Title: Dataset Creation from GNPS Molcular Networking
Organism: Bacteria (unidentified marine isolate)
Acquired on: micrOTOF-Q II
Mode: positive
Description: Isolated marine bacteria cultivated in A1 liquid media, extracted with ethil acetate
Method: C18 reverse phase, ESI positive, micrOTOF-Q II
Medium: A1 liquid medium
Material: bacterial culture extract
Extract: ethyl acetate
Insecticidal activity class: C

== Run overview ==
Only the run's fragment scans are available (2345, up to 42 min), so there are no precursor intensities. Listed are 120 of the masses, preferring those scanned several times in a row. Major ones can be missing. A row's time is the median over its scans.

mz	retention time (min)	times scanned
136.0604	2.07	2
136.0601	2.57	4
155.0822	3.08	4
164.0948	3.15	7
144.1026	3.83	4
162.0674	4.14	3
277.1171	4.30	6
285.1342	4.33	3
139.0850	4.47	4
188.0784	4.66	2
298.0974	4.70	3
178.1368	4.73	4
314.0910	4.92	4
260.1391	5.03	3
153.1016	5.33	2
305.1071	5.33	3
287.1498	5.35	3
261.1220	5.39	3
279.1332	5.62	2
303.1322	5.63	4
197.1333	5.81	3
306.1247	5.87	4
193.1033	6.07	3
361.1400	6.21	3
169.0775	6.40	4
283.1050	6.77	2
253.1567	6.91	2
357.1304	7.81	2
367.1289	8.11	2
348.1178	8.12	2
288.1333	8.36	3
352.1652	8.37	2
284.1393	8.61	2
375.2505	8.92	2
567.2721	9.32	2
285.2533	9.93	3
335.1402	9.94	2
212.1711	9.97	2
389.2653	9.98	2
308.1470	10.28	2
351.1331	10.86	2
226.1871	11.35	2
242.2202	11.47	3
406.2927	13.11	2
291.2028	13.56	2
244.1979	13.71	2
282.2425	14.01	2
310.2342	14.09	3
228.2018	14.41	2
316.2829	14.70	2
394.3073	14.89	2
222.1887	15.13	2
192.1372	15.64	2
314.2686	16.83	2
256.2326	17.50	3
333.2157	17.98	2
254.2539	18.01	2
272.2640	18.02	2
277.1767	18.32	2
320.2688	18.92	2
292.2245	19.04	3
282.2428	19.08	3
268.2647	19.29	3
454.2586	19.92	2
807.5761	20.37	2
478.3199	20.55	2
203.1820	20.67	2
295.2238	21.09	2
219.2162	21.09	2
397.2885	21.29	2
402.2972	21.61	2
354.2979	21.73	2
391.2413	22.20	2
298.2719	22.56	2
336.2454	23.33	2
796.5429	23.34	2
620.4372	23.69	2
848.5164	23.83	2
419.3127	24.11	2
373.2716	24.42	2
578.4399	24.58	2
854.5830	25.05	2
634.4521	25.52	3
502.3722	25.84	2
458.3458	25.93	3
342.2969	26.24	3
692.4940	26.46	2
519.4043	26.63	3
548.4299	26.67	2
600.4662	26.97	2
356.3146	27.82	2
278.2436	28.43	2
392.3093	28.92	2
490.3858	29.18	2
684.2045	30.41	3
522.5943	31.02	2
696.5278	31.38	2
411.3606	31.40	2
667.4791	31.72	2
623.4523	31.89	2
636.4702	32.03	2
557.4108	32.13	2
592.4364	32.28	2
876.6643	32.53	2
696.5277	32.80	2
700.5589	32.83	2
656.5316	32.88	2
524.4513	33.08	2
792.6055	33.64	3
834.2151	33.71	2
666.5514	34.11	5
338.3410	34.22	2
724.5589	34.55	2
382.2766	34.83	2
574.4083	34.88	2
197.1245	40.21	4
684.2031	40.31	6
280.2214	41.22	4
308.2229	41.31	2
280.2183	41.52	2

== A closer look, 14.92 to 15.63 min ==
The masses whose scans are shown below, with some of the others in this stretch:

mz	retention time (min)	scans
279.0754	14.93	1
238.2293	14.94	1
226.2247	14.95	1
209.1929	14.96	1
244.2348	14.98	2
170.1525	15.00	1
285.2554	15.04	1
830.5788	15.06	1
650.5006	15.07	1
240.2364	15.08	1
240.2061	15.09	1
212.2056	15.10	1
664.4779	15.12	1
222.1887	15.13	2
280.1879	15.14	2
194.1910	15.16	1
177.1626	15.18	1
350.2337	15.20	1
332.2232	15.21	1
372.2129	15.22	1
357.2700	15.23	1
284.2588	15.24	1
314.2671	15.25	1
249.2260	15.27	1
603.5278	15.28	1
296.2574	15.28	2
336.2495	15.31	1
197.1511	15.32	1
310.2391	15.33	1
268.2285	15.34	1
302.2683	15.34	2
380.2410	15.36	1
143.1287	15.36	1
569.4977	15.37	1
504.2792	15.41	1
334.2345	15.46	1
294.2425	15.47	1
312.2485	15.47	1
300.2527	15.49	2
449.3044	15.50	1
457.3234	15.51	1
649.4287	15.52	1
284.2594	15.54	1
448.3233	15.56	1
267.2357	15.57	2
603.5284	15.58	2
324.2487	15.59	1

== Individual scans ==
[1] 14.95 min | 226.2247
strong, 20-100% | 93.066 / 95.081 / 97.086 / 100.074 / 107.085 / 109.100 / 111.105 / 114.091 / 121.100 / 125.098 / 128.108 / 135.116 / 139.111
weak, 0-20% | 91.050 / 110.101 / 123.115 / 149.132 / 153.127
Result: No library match. Formula: undetermined.

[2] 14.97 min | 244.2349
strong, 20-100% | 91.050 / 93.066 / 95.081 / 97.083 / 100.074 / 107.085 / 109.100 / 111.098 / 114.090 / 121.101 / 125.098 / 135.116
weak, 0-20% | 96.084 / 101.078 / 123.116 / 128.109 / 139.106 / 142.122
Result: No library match. Formula: undetermined.

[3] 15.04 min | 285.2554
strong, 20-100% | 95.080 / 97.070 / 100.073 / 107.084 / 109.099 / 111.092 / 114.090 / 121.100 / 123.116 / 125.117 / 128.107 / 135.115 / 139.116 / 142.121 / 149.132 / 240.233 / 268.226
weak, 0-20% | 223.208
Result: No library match. Formula candidates: C16H33N2O2+ 0.73. The first would be C16H32N2O2 as [M+H]+. Under C16H33N2O2+: fragments: 268.226 C16H30NO2+, 240.233 C15H30NO+, 149.132 C11H17+, 142.121 C8H16NO+, 135.115 C10H15+, 128.107 C7H14NO+, 123.116 C9H15+, 121.100 C9H13+, 114.090 C6H12NO+, 111.092 C6H11N2+, 109.099 C8H13+, 107.084 C8H11+. Precursor loses NH3 to 268.226, CH3NO to 240.233.

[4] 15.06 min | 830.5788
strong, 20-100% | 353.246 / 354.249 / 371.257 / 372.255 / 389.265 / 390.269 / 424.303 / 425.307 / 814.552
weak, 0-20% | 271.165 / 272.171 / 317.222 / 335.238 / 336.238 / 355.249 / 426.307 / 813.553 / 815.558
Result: [2M+NH4]+ of C24H38O5; a weak lead is 3-alpha-7-beta-12-keto, CC(CCC(=O)O)C1CCC2C3C(O)CC4CC(O)CCC4(C)C3CC(=O)C12C or something close to it. Another ion of the same compound would help confirm this. Confidence 0.57.
Peaks: m/z 271.165 C18H23O2+; m/z 317.222 C24H29+; m/z 336.238 C16H34NO6+; m/z 353.246 C24H33O2+; m/z 354.249 C16H36NO7+; m/z 371.257 C24H35O3+; m/z 372.255 C23H34NO3+; m/z 389.265 C24H37O4+; m/z 426.307 C20H44NO8+; m/z 813.553 C48H77O10+ (NH3 lost)

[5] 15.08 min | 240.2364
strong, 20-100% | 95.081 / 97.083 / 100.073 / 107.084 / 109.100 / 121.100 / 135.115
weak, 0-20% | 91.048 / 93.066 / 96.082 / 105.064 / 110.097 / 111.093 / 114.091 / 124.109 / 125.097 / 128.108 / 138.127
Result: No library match. Formula: undetermined.

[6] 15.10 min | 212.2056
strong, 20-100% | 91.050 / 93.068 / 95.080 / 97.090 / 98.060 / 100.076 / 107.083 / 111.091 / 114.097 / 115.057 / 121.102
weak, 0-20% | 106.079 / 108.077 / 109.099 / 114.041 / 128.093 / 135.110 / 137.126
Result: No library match. Formula: undetermined.

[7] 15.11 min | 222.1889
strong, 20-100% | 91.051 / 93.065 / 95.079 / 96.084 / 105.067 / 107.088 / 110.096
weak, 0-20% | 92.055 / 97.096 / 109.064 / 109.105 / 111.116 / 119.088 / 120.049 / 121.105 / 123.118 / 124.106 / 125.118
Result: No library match. Formula: undetermined.

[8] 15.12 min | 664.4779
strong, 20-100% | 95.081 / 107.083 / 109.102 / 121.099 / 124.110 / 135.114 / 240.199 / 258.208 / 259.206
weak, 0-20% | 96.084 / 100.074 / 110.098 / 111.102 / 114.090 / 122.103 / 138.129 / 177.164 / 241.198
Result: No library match. Formula: undetermined. Small ions: 138.129 C9H16N+, 110.098 C7H12N+, 109.102 C8H13+.

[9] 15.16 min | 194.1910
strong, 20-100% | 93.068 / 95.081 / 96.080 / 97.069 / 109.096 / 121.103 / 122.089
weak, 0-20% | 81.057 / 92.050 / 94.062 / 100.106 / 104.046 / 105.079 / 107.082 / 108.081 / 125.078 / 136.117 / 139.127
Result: Ion formula probably C13H24N+. Much of the strong signal is not assigned to this ion.

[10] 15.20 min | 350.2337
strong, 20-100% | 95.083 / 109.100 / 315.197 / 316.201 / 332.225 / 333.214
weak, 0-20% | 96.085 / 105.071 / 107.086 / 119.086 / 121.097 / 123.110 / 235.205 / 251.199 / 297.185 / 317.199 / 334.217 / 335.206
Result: Ion formula probably C20H32NO4+.

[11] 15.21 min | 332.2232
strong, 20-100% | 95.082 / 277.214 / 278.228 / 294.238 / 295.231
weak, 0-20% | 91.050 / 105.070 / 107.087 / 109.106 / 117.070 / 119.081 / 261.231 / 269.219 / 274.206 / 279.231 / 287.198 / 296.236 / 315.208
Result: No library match. Formula: undetermined. Precursor loses CH3NO to 287.198. Small ions: 107.087 C8H11+.

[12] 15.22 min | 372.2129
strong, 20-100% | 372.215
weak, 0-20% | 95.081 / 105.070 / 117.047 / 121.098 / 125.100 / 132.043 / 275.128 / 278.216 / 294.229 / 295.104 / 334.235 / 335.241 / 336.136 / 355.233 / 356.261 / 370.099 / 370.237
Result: Ion formula probably C20H31NNaO4+. Another ion of the same compound would help confirm this.

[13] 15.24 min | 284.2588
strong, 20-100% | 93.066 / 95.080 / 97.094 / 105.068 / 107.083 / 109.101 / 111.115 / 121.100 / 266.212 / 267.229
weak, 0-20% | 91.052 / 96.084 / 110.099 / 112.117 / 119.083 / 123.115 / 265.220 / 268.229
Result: Ion formula probably C17H34NO2+. Much of the strong signal is not assigned to this ion.

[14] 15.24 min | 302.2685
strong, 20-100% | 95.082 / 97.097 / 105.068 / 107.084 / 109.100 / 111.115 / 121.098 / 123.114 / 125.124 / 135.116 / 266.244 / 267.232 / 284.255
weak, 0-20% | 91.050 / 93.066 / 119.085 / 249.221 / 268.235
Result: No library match. Formula: undetermined. Precursor loses H2O to 284.255, H2O + NH3 to 267.232, 2 H2O to 266.244. Small ions: 111.115 C8H15+.

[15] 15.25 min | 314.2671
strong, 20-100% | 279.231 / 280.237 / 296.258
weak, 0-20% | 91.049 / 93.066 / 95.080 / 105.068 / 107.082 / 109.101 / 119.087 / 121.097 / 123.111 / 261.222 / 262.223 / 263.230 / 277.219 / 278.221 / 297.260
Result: The ion is C18H36NO3+. Confidence 1.00.
Peaks: m/z 105.068 C8H9+; m/z 109.101 C8H13+; m/z 261.222 C18H29O+ (2 H2O + NH3 lost); m/z 279.231 C18H31O2+ (H2O + NH3 lost); m/z 296.258 C18H34NO2+ (H2O lost)

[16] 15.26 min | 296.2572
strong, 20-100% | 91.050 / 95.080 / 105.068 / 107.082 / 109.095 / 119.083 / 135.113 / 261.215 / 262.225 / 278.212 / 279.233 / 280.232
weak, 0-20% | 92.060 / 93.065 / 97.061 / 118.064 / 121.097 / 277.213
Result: Ion formula probably C18H34NO2+. Much of the strong signal is not assigned to this ion.

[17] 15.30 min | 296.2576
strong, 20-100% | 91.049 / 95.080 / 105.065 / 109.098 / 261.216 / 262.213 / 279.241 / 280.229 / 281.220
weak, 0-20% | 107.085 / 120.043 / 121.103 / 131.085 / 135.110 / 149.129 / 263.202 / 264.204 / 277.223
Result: Ion formula probably C18H34NO2+. A better scan would help confirm this. Much of the strong signal is not assigned to this ion.

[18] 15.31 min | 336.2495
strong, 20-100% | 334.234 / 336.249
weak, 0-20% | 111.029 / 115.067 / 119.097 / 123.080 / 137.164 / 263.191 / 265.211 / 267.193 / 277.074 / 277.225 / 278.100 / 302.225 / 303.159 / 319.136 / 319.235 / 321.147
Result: The ion is C18H35NNaO3+. Another ion of the same compound would help confirm this.

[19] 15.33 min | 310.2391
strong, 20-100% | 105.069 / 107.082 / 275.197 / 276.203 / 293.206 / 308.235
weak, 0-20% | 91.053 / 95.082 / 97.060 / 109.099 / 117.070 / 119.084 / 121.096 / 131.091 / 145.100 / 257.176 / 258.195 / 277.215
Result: The ion is C18H32NO3+. Confidence 0.92.
Peaks: m/z 91.053 C7H7+; m/z 105.069 C8H9+; m/z 117.070 C9H9+; m/z 119.084 C9H11+; m/z 145.100 C11H13+; m/z 275.197 C18H27O2+ (H2O + NH3 lost); m/z 293.206 C18H29O3+ (NH3 lost)
Structure candidates for C18H28O3 [M+NH4]+, most likely first: 17beta-Hydroxy-2-oxa-5alpha-androstan-3-one, CC12CCC3C(CCC4CC(=O)OCC43C)C1CCC2O 0.19; other 0.81

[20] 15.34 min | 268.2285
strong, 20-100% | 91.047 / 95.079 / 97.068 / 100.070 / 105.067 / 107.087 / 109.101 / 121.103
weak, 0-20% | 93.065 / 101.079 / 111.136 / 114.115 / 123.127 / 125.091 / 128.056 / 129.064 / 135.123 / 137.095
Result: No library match. Formula: undetermined.

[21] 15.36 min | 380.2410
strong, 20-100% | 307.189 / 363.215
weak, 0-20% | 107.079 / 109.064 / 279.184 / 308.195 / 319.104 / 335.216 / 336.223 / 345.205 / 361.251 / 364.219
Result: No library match. Formula candidates: C19H35NNaO5+ 0.50. The first would be C19H35NO5 as [M+Na]+. Under C19H35NNaO5+: assigned product ions: 363.215 C19H32NaO5+, 335.216 C18H32NaO4+. Precursor loses NH3 to 363.215, CH3NO to 335.216.

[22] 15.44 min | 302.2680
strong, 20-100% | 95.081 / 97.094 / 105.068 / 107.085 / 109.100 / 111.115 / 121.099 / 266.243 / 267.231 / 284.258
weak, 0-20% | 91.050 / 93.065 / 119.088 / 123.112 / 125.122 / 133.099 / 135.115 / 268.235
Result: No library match. Formula: undetermined. Precursor loses H2O to 284.258, H2O + NH3 to 267.231. Small ions: 111.115 C8H15+.

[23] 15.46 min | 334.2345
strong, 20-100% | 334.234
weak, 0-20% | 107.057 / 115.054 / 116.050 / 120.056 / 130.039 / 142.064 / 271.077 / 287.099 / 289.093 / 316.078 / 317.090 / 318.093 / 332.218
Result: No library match. Formula candidates: C15H32N3O5+ 0.18; C20H32NO3+ 0.08.

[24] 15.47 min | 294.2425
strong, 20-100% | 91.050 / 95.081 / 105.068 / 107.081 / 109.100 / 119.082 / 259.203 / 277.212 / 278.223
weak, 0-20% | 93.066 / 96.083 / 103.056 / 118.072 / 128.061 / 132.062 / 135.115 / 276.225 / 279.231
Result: Ion formula probably C18H32NO2+. Confidence 0.85.
Peaks: m/z 105.068 C8H9+; m/z 109.100 C8H13+; m/z 135.115 C10H15+; m/z 259.203 C18H27O+ (H2O + NH3 lost); m/z 277.212 C18H29O2+ (NH3 lost)

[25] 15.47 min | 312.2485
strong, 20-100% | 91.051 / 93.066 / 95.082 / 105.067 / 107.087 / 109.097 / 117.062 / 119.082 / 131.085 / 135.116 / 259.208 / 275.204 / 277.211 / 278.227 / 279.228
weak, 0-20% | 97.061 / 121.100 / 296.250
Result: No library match. Formula: undetermined. Precursor loses H2O + NH3 to 277.211.

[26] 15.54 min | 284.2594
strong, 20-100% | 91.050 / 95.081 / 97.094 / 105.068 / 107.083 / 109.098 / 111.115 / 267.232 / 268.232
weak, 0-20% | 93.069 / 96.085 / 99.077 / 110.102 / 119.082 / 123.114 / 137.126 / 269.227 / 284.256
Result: Ion formula probably C17H34NO2+. Much of the strong signal is not assigned to this ion.

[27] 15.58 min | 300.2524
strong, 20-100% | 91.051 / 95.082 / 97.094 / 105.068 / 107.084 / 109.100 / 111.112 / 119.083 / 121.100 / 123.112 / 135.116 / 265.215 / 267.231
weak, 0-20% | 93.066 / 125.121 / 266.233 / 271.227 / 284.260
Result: Ion formula probably C17H34NO3+. Another ion of the same compound would help confirm this.

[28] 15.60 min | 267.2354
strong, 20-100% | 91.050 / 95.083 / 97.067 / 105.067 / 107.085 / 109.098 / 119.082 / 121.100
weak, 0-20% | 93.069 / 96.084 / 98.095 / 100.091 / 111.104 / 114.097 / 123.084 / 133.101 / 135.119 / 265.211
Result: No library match. Formula: undetermined.

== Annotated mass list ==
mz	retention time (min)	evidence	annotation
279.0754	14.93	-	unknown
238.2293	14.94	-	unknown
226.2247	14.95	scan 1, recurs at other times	unknown (perhaps background, or a peak's tail)
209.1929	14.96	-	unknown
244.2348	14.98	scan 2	unknown
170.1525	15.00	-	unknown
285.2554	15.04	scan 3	unknown
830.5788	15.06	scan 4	tentatively 3-alpha-7-beta-12-keto or an isomer, C24H38O5 [2M+NH4]+
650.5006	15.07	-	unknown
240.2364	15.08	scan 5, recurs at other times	unknown (perhaps background, or a peak's tail)
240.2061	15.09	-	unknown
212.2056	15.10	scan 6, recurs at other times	unknown (perhaps background, or a peak's tail)
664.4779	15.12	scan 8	unknown
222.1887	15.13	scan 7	unknown
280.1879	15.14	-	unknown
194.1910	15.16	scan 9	tentatively C13H24N+ (the spectrum may be mixed)
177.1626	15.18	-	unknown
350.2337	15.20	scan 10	tentatively C20H32NO4+
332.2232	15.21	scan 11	unknown
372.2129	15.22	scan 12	tentatively C20H31NNaO4+
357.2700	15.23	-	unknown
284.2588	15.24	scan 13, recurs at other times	tentatively C17H34NO2+ (the spectrum may be mixed) (perhaps background, or a peak's tail)
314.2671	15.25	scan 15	C18H36NO3+
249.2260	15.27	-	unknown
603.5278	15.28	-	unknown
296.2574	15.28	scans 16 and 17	tentatively C18H34NO2+ (the spectrum may be mixed)
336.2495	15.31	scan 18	probably C18H35NNaO3+
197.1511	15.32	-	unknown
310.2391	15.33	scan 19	C18H32NO3+
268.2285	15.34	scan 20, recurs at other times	unknown (perhaps background, or a peak's tail)
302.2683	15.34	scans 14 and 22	unknown
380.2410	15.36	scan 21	unknown
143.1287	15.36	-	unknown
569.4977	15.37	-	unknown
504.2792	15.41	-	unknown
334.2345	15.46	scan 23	unknown
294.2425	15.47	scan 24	tentatively C18H32NO2+
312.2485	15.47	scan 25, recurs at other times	unknown (perhaps background, or a peak's tail)
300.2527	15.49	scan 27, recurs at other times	tentatively C17H34NO3+ (perhaps background, or a peak's tail)
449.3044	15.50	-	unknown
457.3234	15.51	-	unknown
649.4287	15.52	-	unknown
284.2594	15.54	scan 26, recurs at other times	tentatively C17H34NO2+ (the spectrum may be mixed) (perhaps background, or a peak's tail)
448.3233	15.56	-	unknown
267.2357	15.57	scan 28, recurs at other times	unknown (perhaps background, or a peak's tail)
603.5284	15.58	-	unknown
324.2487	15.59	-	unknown